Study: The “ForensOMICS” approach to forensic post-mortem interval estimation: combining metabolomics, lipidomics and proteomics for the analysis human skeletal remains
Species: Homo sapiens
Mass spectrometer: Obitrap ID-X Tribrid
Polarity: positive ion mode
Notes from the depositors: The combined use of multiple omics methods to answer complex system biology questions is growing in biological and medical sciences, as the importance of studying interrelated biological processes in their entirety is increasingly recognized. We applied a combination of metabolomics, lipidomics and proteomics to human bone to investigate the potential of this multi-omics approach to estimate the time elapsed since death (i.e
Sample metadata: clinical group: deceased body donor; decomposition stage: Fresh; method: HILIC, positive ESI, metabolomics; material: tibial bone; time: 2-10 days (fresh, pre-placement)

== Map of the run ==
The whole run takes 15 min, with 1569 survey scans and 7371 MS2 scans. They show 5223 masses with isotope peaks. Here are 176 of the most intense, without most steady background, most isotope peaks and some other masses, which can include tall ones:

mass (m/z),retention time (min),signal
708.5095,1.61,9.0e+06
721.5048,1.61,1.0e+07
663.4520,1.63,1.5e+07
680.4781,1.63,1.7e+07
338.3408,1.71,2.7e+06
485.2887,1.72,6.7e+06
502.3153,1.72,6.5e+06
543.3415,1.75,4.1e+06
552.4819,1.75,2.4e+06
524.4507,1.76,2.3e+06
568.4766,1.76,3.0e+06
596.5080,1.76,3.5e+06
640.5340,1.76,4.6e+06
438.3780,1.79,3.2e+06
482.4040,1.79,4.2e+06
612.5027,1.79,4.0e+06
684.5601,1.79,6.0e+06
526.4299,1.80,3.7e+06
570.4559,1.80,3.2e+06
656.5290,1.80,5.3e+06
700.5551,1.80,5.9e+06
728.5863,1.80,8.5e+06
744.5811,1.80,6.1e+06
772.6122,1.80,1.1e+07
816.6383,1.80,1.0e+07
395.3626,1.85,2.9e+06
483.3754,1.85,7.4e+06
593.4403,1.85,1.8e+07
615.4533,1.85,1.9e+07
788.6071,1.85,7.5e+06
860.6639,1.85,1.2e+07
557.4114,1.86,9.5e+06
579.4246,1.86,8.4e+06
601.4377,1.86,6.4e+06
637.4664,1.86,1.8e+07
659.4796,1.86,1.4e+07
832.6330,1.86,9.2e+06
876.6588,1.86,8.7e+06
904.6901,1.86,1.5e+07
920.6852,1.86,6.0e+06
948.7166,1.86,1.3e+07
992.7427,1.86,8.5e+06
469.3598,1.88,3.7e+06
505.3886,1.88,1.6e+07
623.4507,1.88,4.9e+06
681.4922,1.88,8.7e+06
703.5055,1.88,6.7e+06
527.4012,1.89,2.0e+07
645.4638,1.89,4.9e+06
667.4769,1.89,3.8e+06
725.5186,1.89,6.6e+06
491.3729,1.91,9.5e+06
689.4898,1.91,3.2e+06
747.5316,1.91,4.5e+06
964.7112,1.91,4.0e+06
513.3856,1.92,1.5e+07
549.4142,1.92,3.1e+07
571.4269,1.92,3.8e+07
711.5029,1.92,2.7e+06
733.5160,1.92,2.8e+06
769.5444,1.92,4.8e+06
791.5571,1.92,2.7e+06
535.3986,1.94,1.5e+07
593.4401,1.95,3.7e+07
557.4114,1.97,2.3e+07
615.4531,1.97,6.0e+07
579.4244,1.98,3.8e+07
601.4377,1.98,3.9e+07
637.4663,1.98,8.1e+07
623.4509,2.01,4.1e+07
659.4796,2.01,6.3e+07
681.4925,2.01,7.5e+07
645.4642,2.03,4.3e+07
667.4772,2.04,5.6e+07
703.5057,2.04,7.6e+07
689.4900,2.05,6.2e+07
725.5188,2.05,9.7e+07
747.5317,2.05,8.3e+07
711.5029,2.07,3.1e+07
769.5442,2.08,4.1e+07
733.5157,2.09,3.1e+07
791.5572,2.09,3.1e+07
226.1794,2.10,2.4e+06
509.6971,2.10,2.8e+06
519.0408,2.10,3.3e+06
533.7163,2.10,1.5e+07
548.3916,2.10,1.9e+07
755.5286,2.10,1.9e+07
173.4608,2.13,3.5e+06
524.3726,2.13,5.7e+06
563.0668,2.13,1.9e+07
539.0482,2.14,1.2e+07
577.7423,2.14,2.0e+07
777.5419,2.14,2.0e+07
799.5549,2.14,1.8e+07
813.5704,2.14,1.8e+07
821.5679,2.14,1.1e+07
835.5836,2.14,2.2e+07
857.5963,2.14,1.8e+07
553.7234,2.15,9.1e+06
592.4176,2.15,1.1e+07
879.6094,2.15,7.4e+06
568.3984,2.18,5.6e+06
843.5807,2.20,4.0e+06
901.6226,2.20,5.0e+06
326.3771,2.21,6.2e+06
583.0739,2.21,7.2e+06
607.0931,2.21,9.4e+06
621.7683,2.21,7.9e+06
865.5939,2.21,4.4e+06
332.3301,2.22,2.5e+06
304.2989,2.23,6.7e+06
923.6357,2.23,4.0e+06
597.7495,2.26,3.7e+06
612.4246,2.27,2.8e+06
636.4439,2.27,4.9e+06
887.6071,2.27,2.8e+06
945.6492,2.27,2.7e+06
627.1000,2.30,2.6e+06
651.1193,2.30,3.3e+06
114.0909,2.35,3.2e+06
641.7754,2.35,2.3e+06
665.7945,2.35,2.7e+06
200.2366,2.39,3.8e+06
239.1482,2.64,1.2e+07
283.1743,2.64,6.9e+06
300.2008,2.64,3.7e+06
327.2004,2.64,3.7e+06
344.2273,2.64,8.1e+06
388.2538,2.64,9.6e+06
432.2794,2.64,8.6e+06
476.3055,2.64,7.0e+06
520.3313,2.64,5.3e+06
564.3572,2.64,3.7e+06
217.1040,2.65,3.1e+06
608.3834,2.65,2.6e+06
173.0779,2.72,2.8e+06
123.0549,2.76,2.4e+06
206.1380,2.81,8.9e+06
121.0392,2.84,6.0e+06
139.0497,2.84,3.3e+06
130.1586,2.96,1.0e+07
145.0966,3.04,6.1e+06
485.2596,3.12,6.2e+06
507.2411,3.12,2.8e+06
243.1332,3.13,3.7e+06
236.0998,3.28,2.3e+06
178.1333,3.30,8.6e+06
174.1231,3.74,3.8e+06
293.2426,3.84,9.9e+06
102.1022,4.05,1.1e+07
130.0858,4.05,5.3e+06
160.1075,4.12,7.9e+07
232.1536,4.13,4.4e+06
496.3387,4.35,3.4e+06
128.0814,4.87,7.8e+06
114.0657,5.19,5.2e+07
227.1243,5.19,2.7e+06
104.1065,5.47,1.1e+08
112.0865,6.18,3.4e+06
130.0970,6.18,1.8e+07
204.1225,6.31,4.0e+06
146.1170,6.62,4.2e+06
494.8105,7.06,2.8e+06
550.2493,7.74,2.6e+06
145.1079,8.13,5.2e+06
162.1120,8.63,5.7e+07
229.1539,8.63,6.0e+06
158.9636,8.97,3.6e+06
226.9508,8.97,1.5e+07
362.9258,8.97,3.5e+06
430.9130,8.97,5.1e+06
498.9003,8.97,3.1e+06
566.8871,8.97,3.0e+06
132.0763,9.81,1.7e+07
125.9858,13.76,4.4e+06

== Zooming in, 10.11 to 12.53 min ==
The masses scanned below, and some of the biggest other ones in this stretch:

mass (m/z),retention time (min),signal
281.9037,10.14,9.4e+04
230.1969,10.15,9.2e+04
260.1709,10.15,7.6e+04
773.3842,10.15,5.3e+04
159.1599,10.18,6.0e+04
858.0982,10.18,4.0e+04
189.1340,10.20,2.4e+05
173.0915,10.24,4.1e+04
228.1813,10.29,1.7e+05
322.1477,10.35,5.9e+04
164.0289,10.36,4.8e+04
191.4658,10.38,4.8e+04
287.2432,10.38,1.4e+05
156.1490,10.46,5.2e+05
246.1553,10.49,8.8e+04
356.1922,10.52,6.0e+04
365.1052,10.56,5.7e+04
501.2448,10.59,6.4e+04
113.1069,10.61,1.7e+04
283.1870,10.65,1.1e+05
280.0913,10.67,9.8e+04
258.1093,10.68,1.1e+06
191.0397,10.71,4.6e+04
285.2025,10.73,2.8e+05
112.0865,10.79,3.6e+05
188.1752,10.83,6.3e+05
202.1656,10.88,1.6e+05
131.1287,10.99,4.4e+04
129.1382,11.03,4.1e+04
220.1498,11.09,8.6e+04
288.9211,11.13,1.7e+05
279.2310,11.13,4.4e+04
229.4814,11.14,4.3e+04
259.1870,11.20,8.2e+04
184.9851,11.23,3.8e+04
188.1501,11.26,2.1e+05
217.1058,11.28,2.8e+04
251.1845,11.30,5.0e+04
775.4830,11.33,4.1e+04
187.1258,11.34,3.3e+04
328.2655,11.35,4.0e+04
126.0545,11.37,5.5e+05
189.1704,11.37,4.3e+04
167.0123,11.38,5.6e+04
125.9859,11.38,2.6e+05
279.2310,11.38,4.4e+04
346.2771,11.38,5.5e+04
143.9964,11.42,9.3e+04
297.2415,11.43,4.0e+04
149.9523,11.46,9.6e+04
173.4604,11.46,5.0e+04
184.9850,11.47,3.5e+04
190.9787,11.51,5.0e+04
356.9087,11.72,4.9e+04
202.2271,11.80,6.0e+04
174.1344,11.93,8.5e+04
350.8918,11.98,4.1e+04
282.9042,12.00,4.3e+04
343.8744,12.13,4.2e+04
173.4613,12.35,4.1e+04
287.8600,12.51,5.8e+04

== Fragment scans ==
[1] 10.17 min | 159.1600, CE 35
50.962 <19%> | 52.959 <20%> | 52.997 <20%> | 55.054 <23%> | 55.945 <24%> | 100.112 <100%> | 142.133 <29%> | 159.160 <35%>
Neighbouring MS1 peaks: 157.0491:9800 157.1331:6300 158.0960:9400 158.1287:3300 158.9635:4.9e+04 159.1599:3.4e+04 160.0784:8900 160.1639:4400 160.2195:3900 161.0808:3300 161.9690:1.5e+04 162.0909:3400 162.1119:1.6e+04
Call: Composition C7H19N4+; not identified further. Confidence 0.91. Class: Organonitrogen compounds.
Ranked candidates for C7H18N4 [M+H]+:
  0.29 2-(6-aminohexyl)guanidine, NCCCCCCN=C(N)N
  0.04 5-tert-butyl-4-methyl-1,2,4-triazolidin-3-amine, CN1C(N)NNC1C(C)(C)C
  0.67 other
Fragment ions:
  55.054: C4H7+
  100.112: C6H14N+
  142.133: C7H16N3+
  159.160: C7H19N4+ (precursor)

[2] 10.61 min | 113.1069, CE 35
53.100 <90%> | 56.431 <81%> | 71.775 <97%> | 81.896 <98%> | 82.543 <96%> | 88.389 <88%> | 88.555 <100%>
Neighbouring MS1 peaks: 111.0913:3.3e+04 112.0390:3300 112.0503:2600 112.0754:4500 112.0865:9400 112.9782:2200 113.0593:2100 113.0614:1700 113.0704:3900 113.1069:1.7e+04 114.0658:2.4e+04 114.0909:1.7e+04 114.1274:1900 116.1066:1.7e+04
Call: Tentative composition C6H13N2+. May be an in-source fragment. Some main peaks are unassigned, so the spectrum may be mixed.

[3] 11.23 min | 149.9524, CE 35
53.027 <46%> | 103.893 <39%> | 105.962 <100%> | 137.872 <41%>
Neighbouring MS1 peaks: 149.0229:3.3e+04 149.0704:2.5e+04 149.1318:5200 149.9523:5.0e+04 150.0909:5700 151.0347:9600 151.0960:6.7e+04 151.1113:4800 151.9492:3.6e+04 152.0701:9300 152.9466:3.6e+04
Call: Likely inorganic or metal-containing ion. Confidence 0.65.

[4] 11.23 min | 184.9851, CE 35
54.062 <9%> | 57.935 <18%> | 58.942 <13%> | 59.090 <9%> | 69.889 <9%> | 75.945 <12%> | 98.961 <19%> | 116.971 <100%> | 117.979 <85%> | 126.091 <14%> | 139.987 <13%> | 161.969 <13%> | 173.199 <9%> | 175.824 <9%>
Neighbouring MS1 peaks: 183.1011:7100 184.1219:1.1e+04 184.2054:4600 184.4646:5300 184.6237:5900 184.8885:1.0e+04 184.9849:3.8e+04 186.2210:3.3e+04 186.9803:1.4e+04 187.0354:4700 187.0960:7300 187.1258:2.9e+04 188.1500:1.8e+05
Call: Likely inorganic or metal-containing ion. Confidence 0.80.

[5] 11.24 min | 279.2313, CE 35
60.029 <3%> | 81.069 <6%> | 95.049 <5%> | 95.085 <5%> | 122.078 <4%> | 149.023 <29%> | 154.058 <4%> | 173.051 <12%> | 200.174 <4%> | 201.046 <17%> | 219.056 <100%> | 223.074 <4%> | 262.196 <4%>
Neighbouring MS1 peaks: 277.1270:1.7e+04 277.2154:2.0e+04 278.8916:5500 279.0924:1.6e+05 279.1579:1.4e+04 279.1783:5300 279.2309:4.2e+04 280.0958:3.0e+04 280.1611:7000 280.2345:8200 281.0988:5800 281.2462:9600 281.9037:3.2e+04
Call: Tentative composition C18H31O2+. This ion alone may not settle the call. Some main peaks are unassigned, so the spectrum may be mixed. The spectrum may be mixed.

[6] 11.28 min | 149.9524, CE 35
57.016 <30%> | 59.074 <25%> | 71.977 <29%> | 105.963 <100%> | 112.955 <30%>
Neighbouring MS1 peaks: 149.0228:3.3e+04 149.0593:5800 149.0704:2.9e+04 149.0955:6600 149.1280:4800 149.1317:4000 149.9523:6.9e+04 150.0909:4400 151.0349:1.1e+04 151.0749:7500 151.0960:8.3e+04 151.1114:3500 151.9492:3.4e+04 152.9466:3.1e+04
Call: Likely inorganic or metal-containing ion. Confidence 0.65.

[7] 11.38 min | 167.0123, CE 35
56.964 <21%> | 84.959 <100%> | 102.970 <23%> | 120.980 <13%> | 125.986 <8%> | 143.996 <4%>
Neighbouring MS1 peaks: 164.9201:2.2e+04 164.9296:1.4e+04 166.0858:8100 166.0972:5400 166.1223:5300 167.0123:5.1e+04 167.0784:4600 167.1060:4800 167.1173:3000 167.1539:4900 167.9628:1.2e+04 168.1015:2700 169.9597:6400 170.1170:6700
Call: Probably not a sample metabolite as such: calcium adduct ion, CaC5H7N2O2+. Confidence 0.75.

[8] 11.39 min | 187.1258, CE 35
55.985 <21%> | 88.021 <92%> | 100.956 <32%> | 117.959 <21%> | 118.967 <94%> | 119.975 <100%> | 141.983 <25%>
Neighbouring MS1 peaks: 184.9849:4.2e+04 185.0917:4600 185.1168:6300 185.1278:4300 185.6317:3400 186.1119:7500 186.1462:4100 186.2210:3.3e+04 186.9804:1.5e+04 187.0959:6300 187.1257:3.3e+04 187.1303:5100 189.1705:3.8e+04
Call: Tentative composition C9H19N2S+. Some main peaks are unassigned, so the spectrum may be mixed.

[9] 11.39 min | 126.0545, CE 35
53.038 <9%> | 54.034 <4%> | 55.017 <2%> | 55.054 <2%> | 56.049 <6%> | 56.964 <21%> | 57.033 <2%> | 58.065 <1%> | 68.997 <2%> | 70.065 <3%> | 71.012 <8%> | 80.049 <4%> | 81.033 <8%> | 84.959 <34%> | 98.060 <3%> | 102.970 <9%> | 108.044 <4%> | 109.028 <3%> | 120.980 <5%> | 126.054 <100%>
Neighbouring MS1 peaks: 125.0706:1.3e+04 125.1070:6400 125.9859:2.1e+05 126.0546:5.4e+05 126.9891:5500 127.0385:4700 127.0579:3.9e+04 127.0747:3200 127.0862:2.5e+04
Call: Likely formula C6H7NO2 ([M+H]+, ion C6H8NO2+).

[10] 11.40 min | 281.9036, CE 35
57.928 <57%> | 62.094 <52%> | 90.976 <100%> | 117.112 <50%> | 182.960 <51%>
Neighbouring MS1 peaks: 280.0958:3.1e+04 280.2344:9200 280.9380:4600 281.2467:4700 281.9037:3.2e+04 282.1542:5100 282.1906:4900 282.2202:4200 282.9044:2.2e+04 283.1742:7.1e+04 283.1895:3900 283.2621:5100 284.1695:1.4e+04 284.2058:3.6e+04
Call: Likely inorganic or metal-containing ion. Confidence 0.65.

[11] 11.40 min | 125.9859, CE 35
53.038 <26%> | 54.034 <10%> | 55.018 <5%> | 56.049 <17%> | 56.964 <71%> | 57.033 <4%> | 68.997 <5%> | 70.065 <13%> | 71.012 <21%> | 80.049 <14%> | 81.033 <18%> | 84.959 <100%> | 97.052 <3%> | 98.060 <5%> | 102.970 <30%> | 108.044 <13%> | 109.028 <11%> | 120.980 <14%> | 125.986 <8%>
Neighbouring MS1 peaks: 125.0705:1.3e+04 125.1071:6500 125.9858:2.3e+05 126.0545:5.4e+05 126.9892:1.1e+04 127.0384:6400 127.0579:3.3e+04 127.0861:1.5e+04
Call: Probably not a sample metabolite as such: calcium adduct ion, CaC3H4NO2+. Confidence 0.65. The spectrum may be mixed.

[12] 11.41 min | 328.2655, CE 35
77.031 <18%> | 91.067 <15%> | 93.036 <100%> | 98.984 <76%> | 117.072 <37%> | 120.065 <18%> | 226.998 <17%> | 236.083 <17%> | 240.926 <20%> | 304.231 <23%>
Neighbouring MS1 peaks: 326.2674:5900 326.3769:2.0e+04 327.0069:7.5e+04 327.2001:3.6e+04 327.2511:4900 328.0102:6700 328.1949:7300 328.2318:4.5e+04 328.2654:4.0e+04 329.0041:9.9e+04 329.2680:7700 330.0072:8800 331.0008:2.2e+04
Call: Tentative composition C19H38NOS+. This ion alone may not settle the call. Some main peaks are unassigned, so the spectrum may be mixed. The spectrum may be mixed.

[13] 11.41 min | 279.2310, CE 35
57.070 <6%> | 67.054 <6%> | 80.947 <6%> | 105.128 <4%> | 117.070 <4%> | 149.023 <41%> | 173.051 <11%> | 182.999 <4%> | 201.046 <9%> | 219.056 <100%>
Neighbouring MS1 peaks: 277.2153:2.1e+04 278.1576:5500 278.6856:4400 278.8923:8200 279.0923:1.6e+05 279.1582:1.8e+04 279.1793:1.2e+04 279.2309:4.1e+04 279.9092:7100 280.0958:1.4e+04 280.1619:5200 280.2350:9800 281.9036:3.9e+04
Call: Tentative composition C18H31O2+. This ion alone may not settle the call. Some main peaks are unassigned, so the spectrum may be mixed. The spectrum may be mixed.

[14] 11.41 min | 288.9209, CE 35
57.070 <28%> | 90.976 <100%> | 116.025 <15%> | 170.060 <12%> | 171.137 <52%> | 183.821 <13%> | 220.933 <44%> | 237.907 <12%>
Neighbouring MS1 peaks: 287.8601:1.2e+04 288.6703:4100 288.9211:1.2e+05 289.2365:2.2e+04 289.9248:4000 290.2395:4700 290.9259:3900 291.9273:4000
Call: No annotation.

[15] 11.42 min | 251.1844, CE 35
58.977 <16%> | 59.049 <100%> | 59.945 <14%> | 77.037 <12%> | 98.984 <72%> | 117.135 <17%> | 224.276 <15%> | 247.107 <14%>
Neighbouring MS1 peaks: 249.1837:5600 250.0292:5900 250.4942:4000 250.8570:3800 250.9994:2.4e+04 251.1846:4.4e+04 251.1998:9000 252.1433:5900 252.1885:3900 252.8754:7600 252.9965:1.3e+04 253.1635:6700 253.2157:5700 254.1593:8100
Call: Tentative composition C12H27O5+. Some main peaks are unassigned, so the spectrum may be mixed.

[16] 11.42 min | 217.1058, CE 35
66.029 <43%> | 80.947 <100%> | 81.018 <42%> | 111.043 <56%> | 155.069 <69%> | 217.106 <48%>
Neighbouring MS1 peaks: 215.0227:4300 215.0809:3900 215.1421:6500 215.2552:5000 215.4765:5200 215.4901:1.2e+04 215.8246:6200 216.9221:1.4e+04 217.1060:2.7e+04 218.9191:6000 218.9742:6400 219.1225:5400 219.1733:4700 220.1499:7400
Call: Composition C10H17O5+; not identified further. May be an in-source fragment. Confidence 0.97.
Fragment ions:
  111.043: C6H7O2+
  155.069: C8H11O3+
  217.106: C10H17O5+ (precursor)

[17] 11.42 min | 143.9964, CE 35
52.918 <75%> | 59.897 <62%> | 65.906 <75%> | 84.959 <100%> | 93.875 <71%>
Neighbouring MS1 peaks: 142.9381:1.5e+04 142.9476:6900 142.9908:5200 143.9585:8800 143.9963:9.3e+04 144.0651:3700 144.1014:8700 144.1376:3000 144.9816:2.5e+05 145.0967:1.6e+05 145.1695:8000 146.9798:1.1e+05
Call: Likely inorganic or metal-containing ion. Confidence 0.65.

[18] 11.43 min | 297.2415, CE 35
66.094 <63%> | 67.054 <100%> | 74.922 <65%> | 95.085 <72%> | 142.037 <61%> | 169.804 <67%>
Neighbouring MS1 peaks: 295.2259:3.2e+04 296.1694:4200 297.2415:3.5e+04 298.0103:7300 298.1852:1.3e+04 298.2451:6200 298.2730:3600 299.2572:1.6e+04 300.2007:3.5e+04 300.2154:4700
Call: Tentative composition C18H33O3+. Some main peaks are unassigned, so the spectrum may be mixed.

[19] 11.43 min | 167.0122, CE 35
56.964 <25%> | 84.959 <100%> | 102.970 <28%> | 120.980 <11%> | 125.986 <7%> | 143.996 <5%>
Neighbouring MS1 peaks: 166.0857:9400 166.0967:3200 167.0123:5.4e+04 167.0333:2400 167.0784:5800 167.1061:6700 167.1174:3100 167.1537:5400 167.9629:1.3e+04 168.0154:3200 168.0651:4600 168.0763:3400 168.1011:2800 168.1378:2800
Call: Probably not a sample metabolite as such: calcium adduct ion, CaC5H7N2O2+. Confidence 0.75.

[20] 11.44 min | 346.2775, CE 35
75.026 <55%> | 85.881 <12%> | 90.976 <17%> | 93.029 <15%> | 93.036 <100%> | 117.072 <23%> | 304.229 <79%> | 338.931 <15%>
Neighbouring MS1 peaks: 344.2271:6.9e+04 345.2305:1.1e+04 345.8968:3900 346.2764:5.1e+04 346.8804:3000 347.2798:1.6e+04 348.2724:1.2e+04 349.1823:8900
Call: Tentative composition C19H40NO2S+. This scan alone may not settle the call. Confidence 0.74.
Fragment ions:
  75.026: C3H7S+
  93.036: C3H9OS+
  117.072: C6H13S+
  304.229: C16H34NO2S+

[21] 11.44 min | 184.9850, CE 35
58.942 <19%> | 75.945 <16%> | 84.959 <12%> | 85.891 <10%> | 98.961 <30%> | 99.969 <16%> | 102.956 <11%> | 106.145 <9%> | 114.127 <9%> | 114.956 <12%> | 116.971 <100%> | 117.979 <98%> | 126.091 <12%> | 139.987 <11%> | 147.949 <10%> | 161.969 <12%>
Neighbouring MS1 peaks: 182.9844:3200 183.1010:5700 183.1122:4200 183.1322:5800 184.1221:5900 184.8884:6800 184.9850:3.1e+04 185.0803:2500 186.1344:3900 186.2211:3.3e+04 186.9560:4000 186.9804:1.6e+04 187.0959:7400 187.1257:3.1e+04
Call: Likely inorganic or metal-containing ion. Confidence 0.80.

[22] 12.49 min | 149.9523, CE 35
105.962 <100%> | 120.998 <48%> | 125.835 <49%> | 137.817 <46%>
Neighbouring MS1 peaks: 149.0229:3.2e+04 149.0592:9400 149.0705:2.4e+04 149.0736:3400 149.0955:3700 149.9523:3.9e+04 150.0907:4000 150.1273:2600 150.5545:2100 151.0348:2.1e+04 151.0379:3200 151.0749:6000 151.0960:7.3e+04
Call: Likely inorganic or metal-containing ion. Confidence 0.65.

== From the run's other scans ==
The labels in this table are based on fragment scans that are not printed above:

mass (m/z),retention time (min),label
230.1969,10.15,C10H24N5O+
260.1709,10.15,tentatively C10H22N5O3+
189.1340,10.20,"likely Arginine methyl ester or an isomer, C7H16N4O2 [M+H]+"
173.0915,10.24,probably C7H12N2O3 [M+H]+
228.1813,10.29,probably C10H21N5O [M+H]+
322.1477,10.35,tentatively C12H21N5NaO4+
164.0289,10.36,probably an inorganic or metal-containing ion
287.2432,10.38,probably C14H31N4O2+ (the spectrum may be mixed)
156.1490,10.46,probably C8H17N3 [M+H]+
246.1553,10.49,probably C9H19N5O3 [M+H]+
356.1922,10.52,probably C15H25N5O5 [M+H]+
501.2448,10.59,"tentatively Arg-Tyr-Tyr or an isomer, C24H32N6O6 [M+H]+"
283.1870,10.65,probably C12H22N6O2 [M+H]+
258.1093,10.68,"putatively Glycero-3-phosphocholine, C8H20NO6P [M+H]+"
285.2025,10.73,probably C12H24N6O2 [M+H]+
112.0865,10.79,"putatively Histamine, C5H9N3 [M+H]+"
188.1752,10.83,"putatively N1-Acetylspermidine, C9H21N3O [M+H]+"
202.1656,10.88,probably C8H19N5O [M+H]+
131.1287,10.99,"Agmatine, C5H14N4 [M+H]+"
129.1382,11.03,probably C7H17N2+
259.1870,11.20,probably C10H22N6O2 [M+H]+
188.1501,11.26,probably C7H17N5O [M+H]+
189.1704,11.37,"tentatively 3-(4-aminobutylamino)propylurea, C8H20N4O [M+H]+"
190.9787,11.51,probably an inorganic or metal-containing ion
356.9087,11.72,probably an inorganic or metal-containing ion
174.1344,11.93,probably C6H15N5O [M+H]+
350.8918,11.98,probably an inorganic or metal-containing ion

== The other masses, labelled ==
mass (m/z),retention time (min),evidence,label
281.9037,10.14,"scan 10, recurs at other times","probably an inorganic or metal-containing ion (perhaps background, or a peak's tail)"
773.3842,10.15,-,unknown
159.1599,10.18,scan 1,C7H19N4+
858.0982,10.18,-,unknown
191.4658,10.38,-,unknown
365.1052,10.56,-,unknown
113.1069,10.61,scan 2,tentatively C6H13N2+ (the spectrum may be mixed)
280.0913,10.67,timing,probably [M+Na]+ of the molecule that gives 258.1093 (putatively Glycero-3-phosphocholine)
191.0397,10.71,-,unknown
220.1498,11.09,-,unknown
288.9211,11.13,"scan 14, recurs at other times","unknown (perhaps background, or a peak's tail)"
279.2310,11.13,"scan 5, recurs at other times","tentatively C18H31O2+ (the spectrum may be mixed) (perhaps background, or a peak's tail)"
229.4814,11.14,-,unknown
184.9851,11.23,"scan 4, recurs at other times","probably an inorganic or metal-containing ion (perhaps background, or a peak's tail)"
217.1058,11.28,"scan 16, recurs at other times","probably C10H17O5+ (perhaps background, or a peak's tail)"
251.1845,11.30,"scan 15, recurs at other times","tentatively C12H27O5+ (the spectrum may be mixed) (perhaps background, or a peak's tail)"
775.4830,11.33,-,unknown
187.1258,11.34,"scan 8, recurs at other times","tentatively C9H19N2S+ (the spectrum may be mixed) (perhaps background, or a peak's tail)"
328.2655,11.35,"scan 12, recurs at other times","tentatively C19H38NOS+ (the spectrum may be mixed) (perhaps background, or a peak's tail)"
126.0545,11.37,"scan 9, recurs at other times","probably C6H7NO2 [M+H]+ (perhaps background, or a peak's tail)"
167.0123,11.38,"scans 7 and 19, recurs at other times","probably a calcium adduct ion (perhaps background, or a peak's tail)"
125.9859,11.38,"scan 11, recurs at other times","probably a calcium adduct ion (perhaps background, or a peak's tail)"
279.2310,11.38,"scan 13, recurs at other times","tentatively C18H31O2+ (the spectrum may be mixed) (perhaps background, or a peak's tail)"
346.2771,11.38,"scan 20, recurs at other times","tentatively C19H40NO2S+ (perhaps background, or a peak's tail)"
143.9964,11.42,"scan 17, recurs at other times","probably an inorganic or metal-containing ion (perhaps background, or a peak's tail)"
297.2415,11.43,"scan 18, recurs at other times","tentatively C18H33O3+ (the spectrum may be mixed) (perhaps background, or a peak's tail)"
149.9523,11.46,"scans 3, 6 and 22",probably an inorganic or metal-containing ion
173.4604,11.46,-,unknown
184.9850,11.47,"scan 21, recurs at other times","probably an inorganic or metal-containing ion (perhaps background, or a peak's tail)"
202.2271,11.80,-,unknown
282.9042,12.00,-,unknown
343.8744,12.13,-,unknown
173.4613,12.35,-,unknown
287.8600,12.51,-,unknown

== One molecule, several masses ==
- At 10.68 min, 2 masses probably come from one molecule, putatively Glycero-3-phosphocholine (C8H20NO6P): 258.1093 [M+H]+ and 280.0913 [M+Na]+.